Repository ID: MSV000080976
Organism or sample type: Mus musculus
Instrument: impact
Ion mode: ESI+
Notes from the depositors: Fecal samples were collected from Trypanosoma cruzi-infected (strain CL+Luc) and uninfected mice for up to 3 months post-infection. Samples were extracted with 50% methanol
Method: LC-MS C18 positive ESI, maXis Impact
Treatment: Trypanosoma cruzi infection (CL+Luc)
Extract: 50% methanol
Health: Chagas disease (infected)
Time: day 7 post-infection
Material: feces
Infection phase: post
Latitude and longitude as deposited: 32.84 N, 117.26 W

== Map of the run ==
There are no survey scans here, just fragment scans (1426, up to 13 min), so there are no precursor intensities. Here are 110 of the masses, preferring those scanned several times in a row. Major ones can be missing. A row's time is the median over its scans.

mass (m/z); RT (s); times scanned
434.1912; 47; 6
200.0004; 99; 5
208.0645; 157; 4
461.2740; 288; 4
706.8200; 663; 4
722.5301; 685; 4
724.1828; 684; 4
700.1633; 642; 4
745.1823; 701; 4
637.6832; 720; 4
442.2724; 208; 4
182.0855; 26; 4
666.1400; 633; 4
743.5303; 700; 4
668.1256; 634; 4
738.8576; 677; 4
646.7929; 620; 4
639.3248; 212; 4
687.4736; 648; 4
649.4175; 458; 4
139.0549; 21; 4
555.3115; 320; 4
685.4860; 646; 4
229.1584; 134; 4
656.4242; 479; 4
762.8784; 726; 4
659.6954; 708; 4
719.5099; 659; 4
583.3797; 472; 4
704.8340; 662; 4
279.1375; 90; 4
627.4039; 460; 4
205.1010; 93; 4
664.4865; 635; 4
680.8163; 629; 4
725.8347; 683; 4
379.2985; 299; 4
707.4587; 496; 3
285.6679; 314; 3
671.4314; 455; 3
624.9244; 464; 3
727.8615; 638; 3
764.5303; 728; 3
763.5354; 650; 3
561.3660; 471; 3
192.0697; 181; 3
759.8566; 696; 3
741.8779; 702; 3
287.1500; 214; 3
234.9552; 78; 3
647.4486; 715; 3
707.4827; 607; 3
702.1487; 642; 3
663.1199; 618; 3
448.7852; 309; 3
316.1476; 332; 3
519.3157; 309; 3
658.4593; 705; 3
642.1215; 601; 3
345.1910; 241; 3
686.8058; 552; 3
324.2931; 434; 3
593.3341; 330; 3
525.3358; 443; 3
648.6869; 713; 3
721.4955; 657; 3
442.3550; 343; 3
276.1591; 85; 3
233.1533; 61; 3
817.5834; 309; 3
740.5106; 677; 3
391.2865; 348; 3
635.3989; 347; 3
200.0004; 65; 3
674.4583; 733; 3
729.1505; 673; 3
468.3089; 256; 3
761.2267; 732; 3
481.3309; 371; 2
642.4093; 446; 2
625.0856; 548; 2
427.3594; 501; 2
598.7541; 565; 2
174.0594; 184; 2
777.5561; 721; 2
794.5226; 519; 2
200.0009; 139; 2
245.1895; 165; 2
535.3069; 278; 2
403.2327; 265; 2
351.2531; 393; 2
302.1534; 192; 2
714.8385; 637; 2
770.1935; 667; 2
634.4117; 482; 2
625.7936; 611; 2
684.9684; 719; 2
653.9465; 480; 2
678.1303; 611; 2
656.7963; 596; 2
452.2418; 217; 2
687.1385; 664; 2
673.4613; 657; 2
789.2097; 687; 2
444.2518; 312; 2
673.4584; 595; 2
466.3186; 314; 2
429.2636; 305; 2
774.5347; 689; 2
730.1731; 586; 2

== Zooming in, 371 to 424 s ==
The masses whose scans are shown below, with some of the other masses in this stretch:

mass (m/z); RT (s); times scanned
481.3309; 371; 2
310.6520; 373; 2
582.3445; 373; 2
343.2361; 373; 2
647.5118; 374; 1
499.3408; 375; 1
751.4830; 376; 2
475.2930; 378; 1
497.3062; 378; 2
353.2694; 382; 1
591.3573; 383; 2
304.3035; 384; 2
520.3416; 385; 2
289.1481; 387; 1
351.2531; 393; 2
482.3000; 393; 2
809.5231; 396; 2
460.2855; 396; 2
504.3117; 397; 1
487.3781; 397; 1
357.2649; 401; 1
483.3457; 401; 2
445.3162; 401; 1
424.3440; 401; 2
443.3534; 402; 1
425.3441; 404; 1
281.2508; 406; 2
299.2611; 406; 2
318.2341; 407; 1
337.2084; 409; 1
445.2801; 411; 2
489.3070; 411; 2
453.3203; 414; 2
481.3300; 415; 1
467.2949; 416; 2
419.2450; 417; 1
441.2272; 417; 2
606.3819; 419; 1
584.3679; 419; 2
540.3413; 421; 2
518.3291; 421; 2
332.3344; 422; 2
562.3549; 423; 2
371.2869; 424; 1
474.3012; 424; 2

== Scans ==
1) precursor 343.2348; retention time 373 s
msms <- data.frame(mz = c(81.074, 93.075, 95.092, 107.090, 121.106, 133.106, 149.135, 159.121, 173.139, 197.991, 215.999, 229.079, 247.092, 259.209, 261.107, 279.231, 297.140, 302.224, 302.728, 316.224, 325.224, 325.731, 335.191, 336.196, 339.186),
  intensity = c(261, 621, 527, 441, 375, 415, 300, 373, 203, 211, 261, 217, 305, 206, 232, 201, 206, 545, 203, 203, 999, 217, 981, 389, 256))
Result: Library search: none. No confident formula. Mass differences fit H2O to 325.224, HCN to 316.224. Fragments with one fitting formula: 173.139 C7H17N4O+, 149.135 C11H17+.

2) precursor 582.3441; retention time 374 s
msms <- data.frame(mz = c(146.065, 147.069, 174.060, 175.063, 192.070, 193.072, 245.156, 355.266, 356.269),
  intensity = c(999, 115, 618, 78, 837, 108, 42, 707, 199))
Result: Ion formula C34H48NO7+; adduct and structure open. A better scan would help confirm this.

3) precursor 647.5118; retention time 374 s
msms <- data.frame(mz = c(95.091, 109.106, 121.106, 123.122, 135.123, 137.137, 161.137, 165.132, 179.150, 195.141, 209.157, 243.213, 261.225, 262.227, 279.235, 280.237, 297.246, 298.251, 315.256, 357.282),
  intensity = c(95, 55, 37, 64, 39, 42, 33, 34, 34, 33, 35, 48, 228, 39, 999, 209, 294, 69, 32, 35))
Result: Ion formula probably C36H71O9+. Estimated probability 0.57.
Assigned peaks:
  243.213 = C18H27+
  261.225 = C18H29O+
  279.235 = C18H31O2+
  297.246 = C18H33O3+

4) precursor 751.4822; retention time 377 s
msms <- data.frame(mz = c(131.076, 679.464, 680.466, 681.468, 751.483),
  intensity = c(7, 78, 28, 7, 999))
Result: Ion formula probably C36H72NaO14+. Another ion of the same compound would help confirm this. Estimated probability 0.69.

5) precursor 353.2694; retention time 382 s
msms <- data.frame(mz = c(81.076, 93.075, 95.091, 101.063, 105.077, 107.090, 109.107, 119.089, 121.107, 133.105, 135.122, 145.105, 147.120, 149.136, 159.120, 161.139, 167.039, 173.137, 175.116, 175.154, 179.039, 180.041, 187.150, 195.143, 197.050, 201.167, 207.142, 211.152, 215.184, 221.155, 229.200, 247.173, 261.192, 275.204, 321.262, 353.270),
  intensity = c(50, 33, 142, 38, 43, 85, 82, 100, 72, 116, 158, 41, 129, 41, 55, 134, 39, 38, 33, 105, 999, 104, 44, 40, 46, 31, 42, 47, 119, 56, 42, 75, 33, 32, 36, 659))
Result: Ion formula probably C21H37O4+. A better scan would help confirm this. Some main peaks are unassigned, so the spectrum may be mixed.

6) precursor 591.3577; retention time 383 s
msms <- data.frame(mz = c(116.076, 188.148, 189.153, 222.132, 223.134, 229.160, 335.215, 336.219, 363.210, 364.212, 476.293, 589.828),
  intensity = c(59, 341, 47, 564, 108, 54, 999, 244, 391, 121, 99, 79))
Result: Ion formula probably C34H47N4O5+. Estimated probability 0.63.
Assigned peaks:
  229.160 = C16H21O+
  335.215 = C22H27N2O+
  363.210 = C23H27N2O2+
  476.293 = C29H38N3O3+

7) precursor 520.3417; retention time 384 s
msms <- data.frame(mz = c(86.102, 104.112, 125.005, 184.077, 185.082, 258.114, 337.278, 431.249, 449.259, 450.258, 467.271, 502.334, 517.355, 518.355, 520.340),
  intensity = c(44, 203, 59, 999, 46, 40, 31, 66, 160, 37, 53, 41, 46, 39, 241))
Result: Likely formula C26H50NO7P ([M+H]+, ion C26H51NO7P+). Estimated probability 0.94.
Assigned peaks:
  184.077 = C12H10NO+
  502.334 = C26H49NO6P+ (loss of H2O)
  520.340 = precursor

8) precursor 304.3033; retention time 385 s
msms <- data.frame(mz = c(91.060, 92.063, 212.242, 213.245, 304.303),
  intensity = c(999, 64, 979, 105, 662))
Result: Ion formula probably C21H38N+. A better scan would help confirm this. Some main peaks are unassigned, so the spectrum may be mixed.

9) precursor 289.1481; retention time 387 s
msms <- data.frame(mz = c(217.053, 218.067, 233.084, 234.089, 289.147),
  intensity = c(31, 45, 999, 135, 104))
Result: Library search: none. Formula candidates: C14H25O4S+, score 0.21. Mass differences fit C4H8 to 233.084.

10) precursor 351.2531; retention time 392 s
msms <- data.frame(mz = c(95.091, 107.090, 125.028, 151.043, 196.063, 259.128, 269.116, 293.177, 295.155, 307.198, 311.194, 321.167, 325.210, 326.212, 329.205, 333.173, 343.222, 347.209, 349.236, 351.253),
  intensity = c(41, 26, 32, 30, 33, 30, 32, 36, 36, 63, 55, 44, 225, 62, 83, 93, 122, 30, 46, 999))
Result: Ion formula probably C19H36NaO4+. Another ion of the same compound would help confirm this.

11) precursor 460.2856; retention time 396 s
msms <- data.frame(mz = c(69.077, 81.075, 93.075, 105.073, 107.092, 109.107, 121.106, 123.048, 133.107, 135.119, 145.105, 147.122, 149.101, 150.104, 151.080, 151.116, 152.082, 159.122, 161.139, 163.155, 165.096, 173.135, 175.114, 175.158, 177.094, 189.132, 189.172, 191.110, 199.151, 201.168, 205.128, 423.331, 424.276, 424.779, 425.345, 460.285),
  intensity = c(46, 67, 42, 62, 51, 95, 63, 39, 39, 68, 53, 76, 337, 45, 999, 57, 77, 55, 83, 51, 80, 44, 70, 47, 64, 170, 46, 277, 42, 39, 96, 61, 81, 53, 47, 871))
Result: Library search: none. No confident formula. Fragments with one fitting formula: 163.155 C6H19N4O+, 161.139 C6H17N4O+, 135.119 C10H15+.

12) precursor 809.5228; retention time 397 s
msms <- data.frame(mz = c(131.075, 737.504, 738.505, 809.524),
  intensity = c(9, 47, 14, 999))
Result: Ion formula probably C39H78NaO15+. Another ion of the same compound would help confirm this. Estimated probability 0.70.

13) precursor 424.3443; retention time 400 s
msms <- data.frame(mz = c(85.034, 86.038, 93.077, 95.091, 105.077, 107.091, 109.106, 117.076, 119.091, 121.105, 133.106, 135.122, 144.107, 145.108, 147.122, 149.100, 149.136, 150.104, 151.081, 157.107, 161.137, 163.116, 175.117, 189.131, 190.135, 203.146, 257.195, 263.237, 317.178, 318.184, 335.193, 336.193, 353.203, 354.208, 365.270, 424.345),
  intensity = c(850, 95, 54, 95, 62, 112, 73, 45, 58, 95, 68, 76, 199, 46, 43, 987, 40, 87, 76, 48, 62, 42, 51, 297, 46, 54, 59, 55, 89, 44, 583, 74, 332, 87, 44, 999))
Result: Ion formula probably C25H46NO4+. A better scan would help confirm this. Some main peaks are unassigned, so the spectrum may be mixed.

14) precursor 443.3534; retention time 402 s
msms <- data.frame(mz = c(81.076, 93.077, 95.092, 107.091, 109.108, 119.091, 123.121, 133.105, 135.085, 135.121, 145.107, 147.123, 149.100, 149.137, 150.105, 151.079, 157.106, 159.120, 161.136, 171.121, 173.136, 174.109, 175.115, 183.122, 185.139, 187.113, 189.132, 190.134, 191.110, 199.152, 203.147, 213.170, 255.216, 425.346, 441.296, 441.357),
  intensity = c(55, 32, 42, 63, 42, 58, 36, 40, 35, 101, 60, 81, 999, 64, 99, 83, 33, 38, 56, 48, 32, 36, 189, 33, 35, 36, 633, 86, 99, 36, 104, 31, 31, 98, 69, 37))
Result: Ion formula C29H47O3+; adduct and structure open. A better scan would help confirm this. Some main peaks are unassigned, so the spectrum may be mixed.

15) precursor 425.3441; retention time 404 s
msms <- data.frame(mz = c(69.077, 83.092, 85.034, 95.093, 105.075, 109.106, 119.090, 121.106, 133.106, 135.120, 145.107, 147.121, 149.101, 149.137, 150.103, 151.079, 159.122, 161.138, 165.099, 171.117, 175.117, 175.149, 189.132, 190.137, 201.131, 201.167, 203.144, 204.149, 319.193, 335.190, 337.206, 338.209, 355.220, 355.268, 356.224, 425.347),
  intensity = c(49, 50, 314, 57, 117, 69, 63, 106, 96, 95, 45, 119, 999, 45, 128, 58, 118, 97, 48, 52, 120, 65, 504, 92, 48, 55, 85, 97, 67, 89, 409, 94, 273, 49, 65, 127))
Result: Ion formula probably C29H45O2+. Some main peaks are unassigned, so the spectrum may be mixed.

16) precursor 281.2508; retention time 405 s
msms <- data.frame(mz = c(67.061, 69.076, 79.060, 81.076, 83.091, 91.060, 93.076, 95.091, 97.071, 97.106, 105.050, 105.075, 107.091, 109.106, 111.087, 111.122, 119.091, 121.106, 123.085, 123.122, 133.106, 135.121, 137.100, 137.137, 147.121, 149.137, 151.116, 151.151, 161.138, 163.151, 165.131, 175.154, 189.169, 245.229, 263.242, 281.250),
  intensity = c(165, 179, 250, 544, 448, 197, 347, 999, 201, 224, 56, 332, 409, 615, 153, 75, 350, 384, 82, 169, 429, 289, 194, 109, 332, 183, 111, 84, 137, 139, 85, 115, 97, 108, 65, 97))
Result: Ion formula C18H33O2+; adduct and structure open. Some main peaks are unassigned, so the spectrum may be mixed.

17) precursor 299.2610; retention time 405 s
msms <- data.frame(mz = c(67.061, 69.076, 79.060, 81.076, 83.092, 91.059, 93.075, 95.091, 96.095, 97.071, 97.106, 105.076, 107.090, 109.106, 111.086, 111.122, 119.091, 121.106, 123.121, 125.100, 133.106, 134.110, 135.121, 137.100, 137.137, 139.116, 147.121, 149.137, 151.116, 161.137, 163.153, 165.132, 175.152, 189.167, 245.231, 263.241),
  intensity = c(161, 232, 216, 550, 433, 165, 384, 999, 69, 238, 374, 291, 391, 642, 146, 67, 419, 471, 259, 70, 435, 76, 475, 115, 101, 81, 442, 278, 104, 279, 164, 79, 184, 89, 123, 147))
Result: Ion formula C18H35O3+; adduct and structure open. A better scan would help confirm this. Some main peaks are unassigned, so the spectrum may be mixed.

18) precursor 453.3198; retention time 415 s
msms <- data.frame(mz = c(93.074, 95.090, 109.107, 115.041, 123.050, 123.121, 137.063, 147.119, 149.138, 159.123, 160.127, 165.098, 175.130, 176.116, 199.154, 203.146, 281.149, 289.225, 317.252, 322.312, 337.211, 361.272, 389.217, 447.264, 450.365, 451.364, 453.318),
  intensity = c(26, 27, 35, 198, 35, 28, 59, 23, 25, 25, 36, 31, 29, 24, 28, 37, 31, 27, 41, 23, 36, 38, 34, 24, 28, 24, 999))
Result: Ion formula C24H46NaO6+; adduct and structure open. A better scan would help confirm this.

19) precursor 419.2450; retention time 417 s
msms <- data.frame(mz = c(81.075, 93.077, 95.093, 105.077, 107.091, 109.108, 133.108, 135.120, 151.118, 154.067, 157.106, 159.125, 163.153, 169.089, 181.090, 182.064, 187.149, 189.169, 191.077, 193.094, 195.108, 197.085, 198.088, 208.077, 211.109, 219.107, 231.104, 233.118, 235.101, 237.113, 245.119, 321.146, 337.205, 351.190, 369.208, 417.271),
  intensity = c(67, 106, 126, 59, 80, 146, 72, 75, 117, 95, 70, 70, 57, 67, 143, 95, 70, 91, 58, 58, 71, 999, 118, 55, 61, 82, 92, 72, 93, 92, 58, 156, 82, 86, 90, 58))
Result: Ion formula probably C24H35O6+. A better scan would help confirm this. Some main peaks are unassigned, so the spectrum may be mixed.

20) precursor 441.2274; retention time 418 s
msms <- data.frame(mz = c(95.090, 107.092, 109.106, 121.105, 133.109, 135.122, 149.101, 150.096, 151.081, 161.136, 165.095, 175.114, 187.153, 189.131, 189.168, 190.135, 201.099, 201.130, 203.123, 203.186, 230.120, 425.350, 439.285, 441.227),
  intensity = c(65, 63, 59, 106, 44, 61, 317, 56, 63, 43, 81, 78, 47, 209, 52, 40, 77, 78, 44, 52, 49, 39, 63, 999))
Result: Ion formula C24H34NaO6+; adduct and structure open. A better scan would help confirm this.

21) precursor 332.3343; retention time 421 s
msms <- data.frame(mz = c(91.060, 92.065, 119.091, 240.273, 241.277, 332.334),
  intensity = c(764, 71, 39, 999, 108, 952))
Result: Ion formula C23H42N+; adduct and structure open. A better scan would help confirm this. Some main peaks are unassigned, so the spectrum may be mixed.

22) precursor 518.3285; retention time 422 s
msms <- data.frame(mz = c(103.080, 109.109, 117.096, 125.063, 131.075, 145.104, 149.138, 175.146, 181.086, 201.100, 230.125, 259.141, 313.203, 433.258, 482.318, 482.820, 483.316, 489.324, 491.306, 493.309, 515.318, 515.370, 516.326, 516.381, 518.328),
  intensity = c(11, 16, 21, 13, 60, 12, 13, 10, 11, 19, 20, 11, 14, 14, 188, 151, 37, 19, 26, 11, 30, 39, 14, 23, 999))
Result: Ion formula probably C26H49NO7P+. A better scan would help confirm this.

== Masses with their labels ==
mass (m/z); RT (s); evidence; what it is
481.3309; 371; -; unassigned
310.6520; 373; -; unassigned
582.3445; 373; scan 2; probably C34H48NO7+
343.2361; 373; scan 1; unassigned
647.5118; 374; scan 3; tentatively C36H71O9+
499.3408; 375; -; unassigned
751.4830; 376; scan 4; tentatively C36H72NaO14+
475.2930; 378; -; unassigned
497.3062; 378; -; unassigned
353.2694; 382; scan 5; tentatively C21H37O4+ (the spectrum may be mixed)
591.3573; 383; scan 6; tentatively C34H47N4O5+
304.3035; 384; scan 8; tentatively C21H38N+ (the spectrum may be mixed)
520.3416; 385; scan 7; probably C26H50NO7P [M+H]+
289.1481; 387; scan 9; unassigned
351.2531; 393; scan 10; tentatively C19H36NaO4+
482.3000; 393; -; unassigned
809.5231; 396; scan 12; tentatively C39H78NaO15+
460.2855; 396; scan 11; unassigned
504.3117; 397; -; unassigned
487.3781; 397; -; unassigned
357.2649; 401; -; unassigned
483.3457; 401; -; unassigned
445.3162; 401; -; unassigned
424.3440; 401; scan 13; tentatively C25H46NO4+ (the spectrum may be mixed)
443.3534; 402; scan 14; probably C29H47O3+ (the spectrum may be mixed)
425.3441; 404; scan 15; tentatively C29H45O2+ (the spectrum may be mixed)
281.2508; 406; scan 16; probably C18H33O2+ (the spectrum may be mixed)
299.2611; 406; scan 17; probably C18H35O3+ (the spectrum may be mixed)
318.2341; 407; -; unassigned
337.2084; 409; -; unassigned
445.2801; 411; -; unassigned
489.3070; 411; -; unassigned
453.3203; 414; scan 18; probably C24H46NaO6+
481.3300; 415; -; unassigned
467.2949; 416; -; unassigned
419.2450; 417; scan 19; tentatively C24H35O6+ (the spectrum may be mixed)
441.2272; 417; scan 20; probably C24H34NaO6+
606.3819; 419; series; probably a PEG-type polymer or detergent, in a series 44.026 Da apart in neutral mass
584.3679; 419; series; probably a PEG-type polymer or detergent, in a series 44.026 Da apart in neutral mass
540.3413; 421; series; probably a PEG-type polymer or detergent, in a series 44.026 Da apart in neutral mass
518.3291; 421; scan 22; tentatively C26H49NO7P+, in a PEG-type series, so probably a contaminant
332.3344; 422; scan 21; probably C23H42N+ (the spectrum may be mixed)
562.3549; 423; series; probably a PEG-type polymer or detergent, in a series 44.026 Da apart in neutral mass
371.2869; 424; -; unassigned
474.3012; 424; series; probably a PEG-type polymer or detergent, in a series 44.026 Da apart in neutral mass